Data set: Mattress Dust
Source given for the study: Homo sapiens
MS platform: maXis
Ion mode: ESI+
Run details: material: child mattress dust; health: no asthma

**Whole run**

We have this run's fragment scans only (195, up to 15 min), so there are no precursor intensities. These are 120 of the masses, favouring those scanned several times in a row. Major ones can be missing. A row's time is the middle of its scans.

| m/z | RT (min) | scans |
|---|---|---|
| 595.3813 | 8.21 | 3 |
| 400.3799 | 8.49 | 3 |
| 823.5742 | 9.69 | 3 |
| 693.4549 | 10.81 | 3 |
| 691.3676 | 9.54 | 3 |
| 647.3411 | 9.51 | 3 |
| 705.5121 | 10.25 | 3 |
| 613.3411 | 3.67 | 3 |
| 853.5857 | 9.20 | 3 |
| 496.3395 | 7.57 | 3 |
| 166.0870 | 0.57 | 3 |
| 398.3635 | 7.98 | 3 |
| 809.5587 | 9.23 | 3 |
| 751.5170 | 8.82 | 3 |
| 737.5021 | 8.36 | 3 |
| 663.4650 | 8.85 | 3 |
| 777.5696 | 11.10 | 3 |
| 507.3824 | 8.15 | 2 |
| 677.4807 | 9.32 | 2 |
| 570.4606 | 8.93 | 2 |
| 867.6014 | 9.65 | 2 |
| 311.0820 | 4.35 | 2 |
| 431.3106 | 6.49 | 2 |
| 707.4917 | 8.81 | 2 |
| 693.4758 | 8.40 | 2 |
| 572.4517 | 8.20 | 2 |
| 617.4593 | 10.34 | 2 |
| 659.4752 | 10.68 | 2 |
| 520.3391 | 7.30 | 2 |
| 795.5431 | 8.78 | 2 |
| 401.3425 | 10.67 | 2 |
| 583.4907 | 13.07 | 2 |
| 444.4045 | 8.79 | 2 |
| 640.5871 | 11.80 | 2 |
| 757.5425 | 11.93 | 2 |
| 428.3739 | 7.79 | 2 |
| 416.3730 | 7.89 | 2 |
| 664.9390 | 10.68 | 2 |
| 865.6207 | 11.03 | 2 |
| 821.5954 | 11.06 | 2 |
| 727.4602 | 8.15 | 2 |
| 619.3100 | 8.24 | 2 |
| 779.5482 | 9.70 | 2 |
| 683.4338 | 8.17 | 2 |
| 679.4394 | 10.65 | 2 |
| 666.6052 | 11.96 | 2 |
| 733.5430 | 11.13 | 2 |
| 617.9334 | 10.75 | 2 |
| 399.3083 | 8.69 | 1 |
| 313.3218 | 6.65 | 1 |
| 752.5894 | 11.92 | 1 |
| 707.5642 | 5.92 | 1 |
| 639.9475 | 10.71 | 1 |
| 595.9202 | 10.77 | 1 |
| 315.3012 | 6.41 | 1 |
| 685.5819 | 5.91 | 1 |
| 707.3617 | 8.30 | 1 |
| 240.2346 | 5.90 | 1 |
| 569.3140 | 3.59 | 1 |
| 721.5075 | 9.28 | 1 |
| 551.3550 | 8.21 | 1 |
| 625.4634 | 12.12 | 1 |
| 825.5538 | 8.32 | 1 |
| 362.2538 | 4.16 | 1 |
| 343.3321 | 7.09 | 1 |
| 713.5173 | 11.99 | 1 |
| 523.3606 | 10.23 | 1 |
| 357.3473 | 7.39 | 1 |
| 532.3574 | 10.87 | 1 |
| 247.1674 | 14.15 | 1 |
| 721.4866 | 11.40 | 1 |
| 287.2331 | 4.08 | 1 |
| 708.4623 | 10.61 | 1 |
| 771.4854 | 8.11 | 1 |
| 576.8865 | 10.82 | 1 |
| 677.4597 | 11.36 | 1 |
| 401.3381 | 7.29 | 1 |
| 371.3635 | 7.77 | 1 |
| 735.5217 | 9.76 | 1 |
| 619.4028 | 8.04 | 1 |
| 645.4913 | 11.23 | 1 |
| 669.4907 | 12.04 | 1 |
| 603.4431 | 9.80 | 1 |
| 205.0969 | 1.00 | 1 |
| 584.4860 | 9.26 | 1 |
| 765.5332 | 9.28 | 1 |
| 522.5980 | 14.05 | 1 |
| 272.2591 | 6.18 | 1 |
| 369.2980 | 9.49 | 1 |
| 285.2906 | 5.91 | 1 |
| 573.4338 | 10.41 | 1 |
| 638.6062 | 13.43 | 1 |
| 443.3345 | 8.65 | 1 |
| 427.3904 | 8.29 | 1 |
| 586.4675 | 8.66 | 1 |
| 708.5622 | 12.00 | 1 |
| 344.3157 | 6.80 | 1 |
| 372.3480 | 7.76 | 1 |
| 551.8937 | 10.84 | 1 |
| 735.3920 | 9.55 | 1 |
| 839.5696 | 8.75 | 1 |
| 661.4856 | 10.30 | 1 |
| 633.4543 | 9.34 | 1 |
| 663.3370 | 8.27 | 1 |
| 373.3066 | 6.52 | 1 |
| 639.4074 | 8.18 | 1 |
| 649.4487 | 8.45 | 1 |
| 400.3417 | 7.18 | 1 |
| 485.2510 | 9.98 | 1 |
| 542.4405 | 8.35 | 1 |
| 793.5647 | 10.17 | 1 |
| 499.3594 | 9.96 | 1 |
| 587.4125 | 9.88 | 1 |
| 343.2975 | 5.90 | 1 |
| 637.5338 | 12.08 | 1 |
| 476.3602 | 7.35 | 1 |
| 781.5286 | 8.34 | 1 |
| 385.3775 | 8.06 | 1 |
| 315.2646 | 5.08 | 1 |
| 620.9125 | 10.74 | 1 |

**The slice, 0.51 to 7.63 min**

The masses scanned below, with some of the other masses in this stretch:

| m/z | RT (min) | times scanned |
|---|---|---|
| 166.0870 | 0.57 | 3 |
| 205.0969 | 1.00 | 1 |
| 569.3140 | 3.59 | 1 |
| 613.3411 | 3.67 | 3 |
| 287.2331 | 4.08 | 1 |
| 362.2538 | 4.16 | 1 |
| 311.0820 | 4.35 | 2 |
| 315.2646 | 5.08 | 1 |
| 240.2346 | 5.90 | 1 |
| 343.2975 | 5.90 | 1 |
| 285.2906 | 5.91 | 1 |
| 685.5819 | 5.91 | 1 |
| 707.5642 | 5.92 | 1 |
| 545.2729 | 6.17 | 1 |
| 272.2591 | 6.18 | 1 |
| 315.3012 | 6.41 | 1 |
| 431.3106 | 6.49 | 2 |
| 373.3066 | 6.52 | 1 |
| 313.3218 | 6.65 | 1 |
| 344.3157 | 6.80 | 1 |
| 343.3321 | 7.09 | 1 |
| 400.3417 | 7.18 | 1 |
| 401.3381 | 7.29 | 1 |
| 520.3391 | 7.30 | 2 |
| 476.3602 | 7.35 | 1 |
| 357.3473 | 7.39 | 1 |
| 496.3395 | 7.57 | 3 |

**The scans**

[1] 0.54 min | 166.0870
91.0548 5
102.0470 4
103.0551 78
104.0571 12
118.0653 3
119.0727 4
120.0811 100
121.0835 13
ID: Neutral formula C9H11NO2 ([M+H]+); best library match Phenylalanine, SMILES NC(Cc1ccccc1)C(=O)O. Compound class: Carboxylic acids and derivatives.
Peak formulas, by exact mass:
- 91.0548 C7H7+ benzyl/tropylium
- 103.0551 C8H7+
- 118.0653 C8H8N+
- 120.0811 C8H10N+ phenylalanine immonium

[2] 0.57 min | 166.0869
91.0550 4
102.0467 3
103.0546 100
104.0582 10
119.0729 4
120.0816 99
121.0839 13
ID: Tentatively Phenylalanine, NC(Cc1ccccc1)C(=O)O or a related isomer (C9H11NO2, [M+H]+).
Peak formulas, by exact mass:
- 91.0550 C7H7+
- 103.0546 C8H7+
- 120.0816 C8H10N+
Candidates for C9H11NO2 [M+H]+, with the chance of each:
- Phenylalanine, NC(Cc1ccccc1)C(=O)O: 36%
- none of these: 64%

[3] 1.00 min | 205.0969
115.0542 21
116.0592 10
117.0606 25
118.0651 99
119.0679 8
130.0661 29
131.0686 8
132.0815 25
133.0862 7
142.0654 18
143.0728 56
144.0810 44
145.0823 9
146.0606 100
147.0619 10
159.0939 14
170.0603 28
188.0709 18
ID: Putatively Tryptophan (C11H12N2O2, [M+H]+): NC(Cc1c[nH]c2ccccc12)C(=O)O. Compound class: Organoheterocyclic compounds > Indoles and derivatives.
Peak formulas, by exact mass:
- 115.0542 C9H7+
- 118.0651 C8H8N+
- 130.0661 C9H8N+ indolylmethyl (quinolinium)
- 132.0815 C9H10N+
- 142.0654 C10H8N+
- 144.0810 C10H10N+
- 146.0606 C9H8NO+
- 170.0603 C11H8NO+
- 188.0709 C11H10NO2+

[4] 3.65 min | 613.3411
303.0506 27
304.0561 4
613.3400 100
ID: Ion formula C26H54NaO14+; adduct and structure open. This ion alone may not settle the call.

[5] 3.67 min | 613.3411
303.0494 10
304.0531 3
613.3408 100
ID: Ion formula C26H54NaO14+; adduct and structure open. This ion alone may not settle the call.

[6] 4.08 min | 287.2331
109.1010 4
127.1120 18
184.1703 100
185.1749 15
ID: Likely carboxymethyl-dimethyl-[3-(octanoylamino)propyl]azanium, CCCCCCCC(=O)NCCC[N+](C)(C)CC(=O)[O-] (C15H30N2O3, [M+H]+).
Peak formulas, by exact mass:
- 127.1120 C8H15O+
- 184.1703 C11H22NO+
Candidates for C15H30N2O3 [M+H]+, with the chance of each:
- carboxymethyl-dimethyl-[3-(octanoylamino)propyl]azanium, CCCCCCCC(=O)NCCC[N+](C)(C)CC(=O)[O-]: 82%
- none of these: 18%

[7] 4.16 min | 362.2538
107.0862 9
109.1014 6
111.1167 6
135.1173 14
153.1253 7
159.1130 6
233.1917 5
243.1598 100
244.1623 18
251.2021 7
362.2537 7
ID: Small ions: 135.1173 C10H15+, 111.1167 C8H15+, 107.0862 C8H11+.

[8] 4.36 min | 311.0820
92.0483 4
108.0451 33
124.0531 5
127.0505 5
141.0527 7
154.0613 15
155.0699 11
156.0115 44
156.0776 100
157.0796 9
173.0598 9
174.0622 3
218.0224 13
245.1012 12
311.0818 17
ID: Likely Sulfadimethoxine, COc1cc(NS(=O)(=O)c2ccc(N)cc2)nc(OC)n1 (C12H14N4O4S, [M+H]+). Class: Benzene and substituted derivatives.
Peak formulas, by exact mass:
- 92.0483 C6H6N+
- 108.0451 C6H6NO+
- 127.0505 C5H7N2O2+
- 154.0613 C6H8N3O2+
- 155.0699 C8H11O3+
- 156.0115 C6H6NO2S+
- 156.0776 C6H10N3O2+
- 218.0224 C6H8N3O4S+
- 245.1012 C12H13N4O2+
- 311.0818 C12H15N4O4S+ (precursor)
Candidates for C12H14N4O4S [M+H]+, with the chance of each:
- Sulfadimethoxine, COc1cc(NS(=O)(=O)c2ccc(N)cc2)nc(OC)n1: 78%
- sulphamoprine, COc1cc(OC)nc(NS(=O)(=O)c2ccc(N)cc2)n1: 9%
- Sulfadoxine, COc1ncnc(NS(=O)(=O)c2ccc(N)cc2)c1OC: 5%
- none of these: 8%

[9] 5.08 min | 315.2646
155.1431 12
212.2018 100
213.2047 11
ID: [M+H]+ of C17H34N2O3; best candidate, uncertain: 2-[3-(decanoylamino)propyl-dimethylazaniumyl]acetate, CCCCCCCCCC(=O)NCCC[N+](C)(C)CC(=O)[O-].
Peak formulas, by exact mass:
- 155.1431 C10H19O+
- 212.2018 C13H26NO+
Candidates for C17H34N2O3 [M+H]+, with the chance of each:
- 2-[3-(decanoylamino)propyl-dimethylazaniumyl]acetate, CCCCCCCCCC(=O)NCCC[N+](C)(C)CC(=O)[O-]: 54%
- none of these: 46%

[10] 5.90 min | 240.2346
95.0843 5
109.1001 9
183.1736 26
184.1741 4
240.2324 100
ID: Ion formula C15H30NO+; adduct and structure open.
Peak formulas, by exact mass:
- 95.0843 C7H11+
- 109.1001 C8H13+
- 183.1736 C12H23O+
- 240.2324 C15H30NO+ (precursor)

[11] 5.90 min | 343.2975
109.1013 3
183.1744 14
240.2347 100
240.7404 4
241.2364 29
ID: Ion formula C19H39N2O3+; adduct and structure open.
Peak formulas, by exact mass:
- 183.1744 C12H23O+
- 240.2347 C15H30NO+

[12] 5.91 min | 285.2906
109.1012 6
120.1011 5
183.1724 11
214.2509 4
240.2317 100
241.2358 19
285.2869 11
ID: Likely N-[3-(Dimethylamino)propyl]dodecanamide, CCCCCCCCCCCC(=O)NCCCN(C)C or a close isomer (C17H36N2O, [M+H]+). Class: Fatty Acyls.
Peak formulas, by exact mass:
- 109.1012 C8H13+
- 183.1724 C12H23O+
- 240.2317 C15H30NO+
- 285.2869 C17H37N2O+ (precursor)

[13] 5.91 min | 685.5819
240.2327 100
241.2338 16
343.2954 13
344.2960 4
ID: Ion formula C38H77N4O6+; adduct and structure open.
Peak formulas, by exact mass:
- 240.2327 C15H30NO+

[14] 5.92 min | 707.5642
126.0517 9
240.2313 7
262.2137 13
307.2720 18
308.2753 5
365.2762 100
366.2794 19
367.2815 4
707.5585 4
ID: Ion formula C38H76N4NaO6+; adduct and structure open. Class: Carboxylic acids and derivatives.
Peak formulas, by exact mass:
- 240.2313 C15H30NO+
- 707.5585 C38H76N4NaO6+ (precursor)

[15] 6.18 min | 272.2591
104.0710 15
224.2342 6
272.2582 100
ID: Ion formula C16H34NO2+; adduct and structure open. This scan alone may not settle the call.
Peak formulas, by exact mass:
- 104.0710 C4H10NO2+
- 272.2582 C16H34NO2+ (precursor)
Candidates for C16H33NO2 [M+H]+, with the chance of each:
- 2-(Dodecyldimethylammonio)acetate, CCCCCCCCCCCC[N+](C)(C)CC(=O)[O-]: 34%
- none of these: 66%

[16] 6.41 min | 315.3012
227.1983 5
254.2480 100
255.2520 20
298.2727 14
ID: C18H39N2O2+; most likely C18H38N2O2 as [M+H]+. No structure assigned.
Peak formulas, by exact mass:
- 227.1983 C14H27O2+
- 254.2480 C16H32NO+
- 298.2727 C18H36NO2+

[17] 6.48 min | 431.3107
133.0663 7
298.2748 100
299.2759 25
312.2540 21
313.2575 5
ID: C22H43N2O6+; most likely C22H42N2O6 as [M+H]+. No structure assigned.
Peak formulas, by exact mass:
- 133.0663 C9H9O+
- 298.2748 C18H36NO2+
- 312.2540 C18H34NO3+
Candidates for C22H42N2O6 [M+H]+, with the chance of each:
- CCCCCCCCCCCCCC(=O)N(CCO)CCN(CC(=O)O)CC(=O)O: 46%
- none of these: 54%

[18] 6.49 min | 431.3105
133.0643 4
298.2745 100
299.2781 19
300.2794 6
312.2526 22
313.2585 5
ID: Tentatively CCCCCCCCCCCCCC(=O)N(CCO)CCN(CC(=O)O)CC(=O)O or a related isomer (C22H42N2O6, [M+H]+). Class: Carboxylic acids and derivatives.
Peak formulas, by exact mass:
- 298.2745 C18H36NO2+
- 312.2526 C18H34NO3+

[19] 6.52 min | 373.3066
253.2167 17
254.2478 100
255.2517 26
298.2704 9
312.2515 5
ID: Likely CCCCCCCCCCCCCC(=O)NCCN(CCO)CC(=O)O or a close isomer (C20H40N2O4, [M+H]+). Class: Carboxylic acids and derivatives.
Peak formulas, by exact mass:
- 253.2167 C16H29O2+
- 254.2478 C16H32NO+
- 298.2704 C18H36NO2+
- 312.2515 C18H34NO3+

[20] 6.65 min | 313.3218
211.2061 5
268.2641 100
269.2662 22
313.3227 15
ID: Likely N-[3-(dimethylamino)propyl]tetradecanamide, CCCCCCCCCCCCCC(=O)NCCCN(C)C or a close isomer (C19H40N2O, [M+H]+). Class: Fatty Acyls.
Peak formulas, by exact mass:
- 211.2061 C14H27O+
- 268.2641 C17H34NO+
- 313.3227 C19H41N2O+ (precursor)

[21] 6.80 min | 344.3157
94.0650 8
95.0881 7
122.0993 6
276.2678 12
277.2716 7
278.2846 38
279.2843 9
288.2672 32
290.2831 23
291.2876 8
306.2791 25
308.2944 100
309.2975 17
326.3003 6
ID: C20H42NO3+; most likely C20H41NO3 as [M+H]+. No structure assigned.
Peak formulas, by exact mass:
- 94.0650 C6H8N+
- 276.2678 C19H34N+
- 278.2846 C19H36N+
- 290.2831 C20H36N+
- 308.2944 C20H38NO+

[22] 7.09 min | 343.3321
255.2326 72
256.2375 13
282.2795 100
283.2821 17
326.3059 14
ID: C20H43N2O2+; most likely C20H42N2O2 as [M+H]+. No structure assigned.
Peak formulas, by exact mass:
- 255.2326 C16H31O2+
- 282.2795 C18H36NO+
- 326.3059 C20H40NO2+
Candidates for C20H42N2O2 [M+H]+, with the chance of each:
- CCCCCCCCCCCCCCCC(=O)N(CCN)CCO (in silico): 13%
- N-[2-(2-hydroxyethylamino)ethyl]hexadecanamide, CCCCCCCCCCCCCCCC(=O)NCCNCCO: 5%
- none of these: 82%

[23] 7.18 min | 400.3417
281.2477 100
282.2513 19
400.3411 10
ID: C23H46NO4+; most likely C23H46NO4 as [M]+. No structure assigned.
Peak formulas, by exact mass:
- 281.2477 C18H33O2+
- 400.3411 C23H46NO4+ (precursor)
Candidates for C23H46NO4 [M]+, with the chance of each:
- CCCCCCC=CCCCCCCCC(=O)OCC[N+](C)(CCO)CCO: 25%
- 2-[(3S)-3-acetyloxyhexadecanoyl]oxyethyl-trimethylazanium, CCCCCCCCCCCCCC(CC(=O)OCC[N+](C)(C)C)OC(C)=O: 9%
- none of these: 66%

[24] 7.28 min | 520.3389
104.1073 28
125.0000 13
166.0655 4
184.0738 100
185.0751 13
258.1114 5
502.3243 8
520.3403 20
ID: Lipid: LPC 18:2 (C26H50NO7P, [M+H]+).
Peak formulas, by exact mass:
- 104.1073 C5H14NO+
- 125.0000 C2H6O4P+
- 502.3243 C26H49NO6P+
- 520.3403 C26H51NO7P+ (precursor)

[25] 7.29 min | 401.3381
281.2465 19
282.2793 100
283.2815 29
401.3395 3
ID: Tentatively CCCCCCCCCCCCCCCC(=O)NCCN(CCO)CC(=O)O or a related isomer (C22H44N2O4, [M+H]+).
Peak formulas, by exact mass:
- 281.2465 C18H33O2+
- 282.2793 C18H36NO+
- 401.3395 C22H45N2O4+ (precursor)

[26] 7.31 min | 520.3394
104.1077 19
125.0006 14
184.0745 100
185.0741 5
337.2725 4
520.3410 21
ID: [M+H]+ of LPC 18:2, C26H50NO7P (rule-based lipid annotation). The chain is known only by its carbons and double bonds.
Peak formulas, by exact mass:
- 104.1077 C5H14NO+
- 125.0006 C2H6O4P+
- 337.2725 C21H37O3+
- 520.3410 C26H51NO7P+ (precursor)

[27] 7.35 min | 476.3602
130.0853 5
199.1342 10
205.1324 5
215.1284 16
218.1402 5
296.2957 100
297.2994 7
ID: Formula candidates: C25H50NO7+, score 0.40. Precursor loses C6H12O6 to 296.2957.

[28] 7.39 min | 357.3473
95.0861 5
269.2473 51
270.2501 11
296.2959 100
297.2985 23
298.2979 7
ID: Best ion formula, uncertain: C21H45N2O2+.
Peak formulas, by exact mass:
- 95.0861 C7H11+
- 269.2473 C17H33O2+
- 296.2959 C19H38NO+
Candidates for C21H44N2O2 [M+H]+, with the chance of each:
- 3-(hexadecanoylamino)-N,N-dimethylpropan-1-amine oxide, CCCCCCCCCCCCCCCC(=O)NCCC[N+](C)(C)[O-]: 23%
- none of these: 77%

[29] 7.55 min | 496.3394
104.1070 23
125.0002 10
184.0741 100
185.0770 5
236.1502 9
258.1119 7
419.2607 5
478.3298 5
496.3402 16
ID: LPC 16:0, C24H50NO7P, [M+H]+; lysophosphatidylcholine by its class-specific fragments.
Peak formulas, by exact mass:
- 104.1070 C5H14NO+
- 125.0002 C2H6O4P+
- 478.3298 C24H49NO6P+
- 496.3402 C24H51NO7P+ (precursor)

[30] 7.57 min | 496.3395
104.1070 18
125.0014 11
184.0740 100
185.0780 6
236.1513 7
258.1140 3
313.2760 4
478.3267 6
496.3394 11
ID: LPC 16:0, C24H50NO7P, [M+H]+; lysophosphatidylcholine by its class-specific fragments.
Peak formulas, by exact mass:
- 104.1070 C5H14NO+
- 125.0014 C2H6O4P+
- 478.3267 C24H49NO6P+
- 496.3394 C24H51NO7P+ (precursor)

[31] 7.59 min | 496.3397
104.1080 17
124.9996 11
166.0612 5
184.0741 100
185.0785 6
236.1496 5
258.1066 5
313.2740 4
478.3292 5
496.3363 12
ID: Fragments are those of a lysophosphatidylcholine. Mass fits LPC 16:0, C24H50NO7P, as [M+H]+. Branching and the place of the chain on the backbone are not determined.
Peak formulas, by exact mass:
- 104.1080 C5H14NO+
- 124.9996 C2H6O4P+
- 166.0612 C5H13NO3P+
- 313.2740 C19H37O3+
- 478.3292 C24H49NO6P+
- 496.3363 C24H51NO7P+ (precursor)

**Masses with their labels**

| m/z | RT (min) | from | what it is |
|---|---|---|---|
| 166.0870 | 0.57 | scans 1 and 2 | putatively Phenylalanine, C9H11NO2 [M+H]+ |
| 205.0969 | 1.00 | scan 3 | putatively Tryptophan, C11H12N2O2 [M+H]+ |
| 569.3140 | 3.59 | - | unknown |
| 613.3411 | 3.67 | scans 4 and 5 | probably C26H54NaO14+ |
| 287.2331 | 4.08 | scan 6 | likely carboxymethyl-dimethyl-[3-(octanoylamino)propyl]azanium, C15H30N2O3 [M+H]+, usually a lab contaminant |
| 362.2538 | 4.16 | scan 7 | unknown |
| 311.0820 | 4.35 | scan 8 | likely Sulfadimethoxine, C12H14N4O4S [M+H]+, often an added standard |
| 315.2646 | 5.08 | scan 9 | tentatively 2-[3-(decanoylamino)propyl-dimethylazaniumyl]acetate, C17H34N2O3 [M+H]+, usually a lab contaminant |
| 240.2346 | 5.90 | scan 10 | C15H30NO+ |
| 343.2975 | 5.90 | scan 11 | C19H39N2O3+ |
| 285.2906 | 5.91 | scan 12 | likely N-[3-(Dimethylamino)propyl]dodecanamide or an isomer, C17H36N2O [M+H]+, usually a lab contaminant |
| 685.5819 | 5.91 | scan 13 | C38H77N4O6+ |
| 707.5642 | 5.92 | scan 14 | C38H76N4NaO6+ |
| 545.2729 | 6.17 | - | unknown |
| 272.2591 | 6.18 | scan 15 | probably C16H34NO2+ |
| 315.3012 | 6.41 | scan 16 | probably C18H38N2O2 [M+H]+ |
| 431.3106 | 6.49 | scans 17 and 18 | tentatively CCCCCCCCCCCCCC(=O)N(CCO)CCN(CC(=O)O)CC(=O)O or an isomer, C22H42N2O6 [M+H]+, usually a lab contaminant |
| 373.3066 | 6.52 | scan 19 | likely CCCCCCCCCCCCCC(=O)NCCN(CCO)CC(=O)O or an isomer, C20H40N2O4 [M+H]+, usually a lab contaminant |
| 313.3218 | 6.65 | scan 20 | likely N-[3-(dimethylamino)propyl]tetradecanamide or an isomer, C19H40N2O [M+H]+, usually a lab contaminant |
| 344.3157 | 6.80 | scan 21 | probably C20H41NO3 [M+H]+ |
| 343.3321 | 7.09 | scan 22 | probably C20H42N2O2 [M+H]+ |
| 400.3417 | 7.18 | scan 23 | probably C23H46NO4 [M]+ |
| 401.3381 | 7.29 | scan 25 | tentatively CCCCCCCCCCCCCCCC(=O)NCCN(CCO)CC(=O)O or an isomer, C22H44N2O4 [M+H]+, usually a lab contaminant |
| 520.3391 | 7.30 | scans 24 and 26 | LPC 18:2, C26H50NO7P [M+H]+ |
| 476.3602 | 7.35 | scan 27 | unknown |
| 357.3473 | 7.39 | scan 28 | tentatively C21H45N2O2+ |
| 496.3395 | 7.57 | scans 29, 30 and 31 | LPC 16:0, C24H50NO7P [M+H]+ |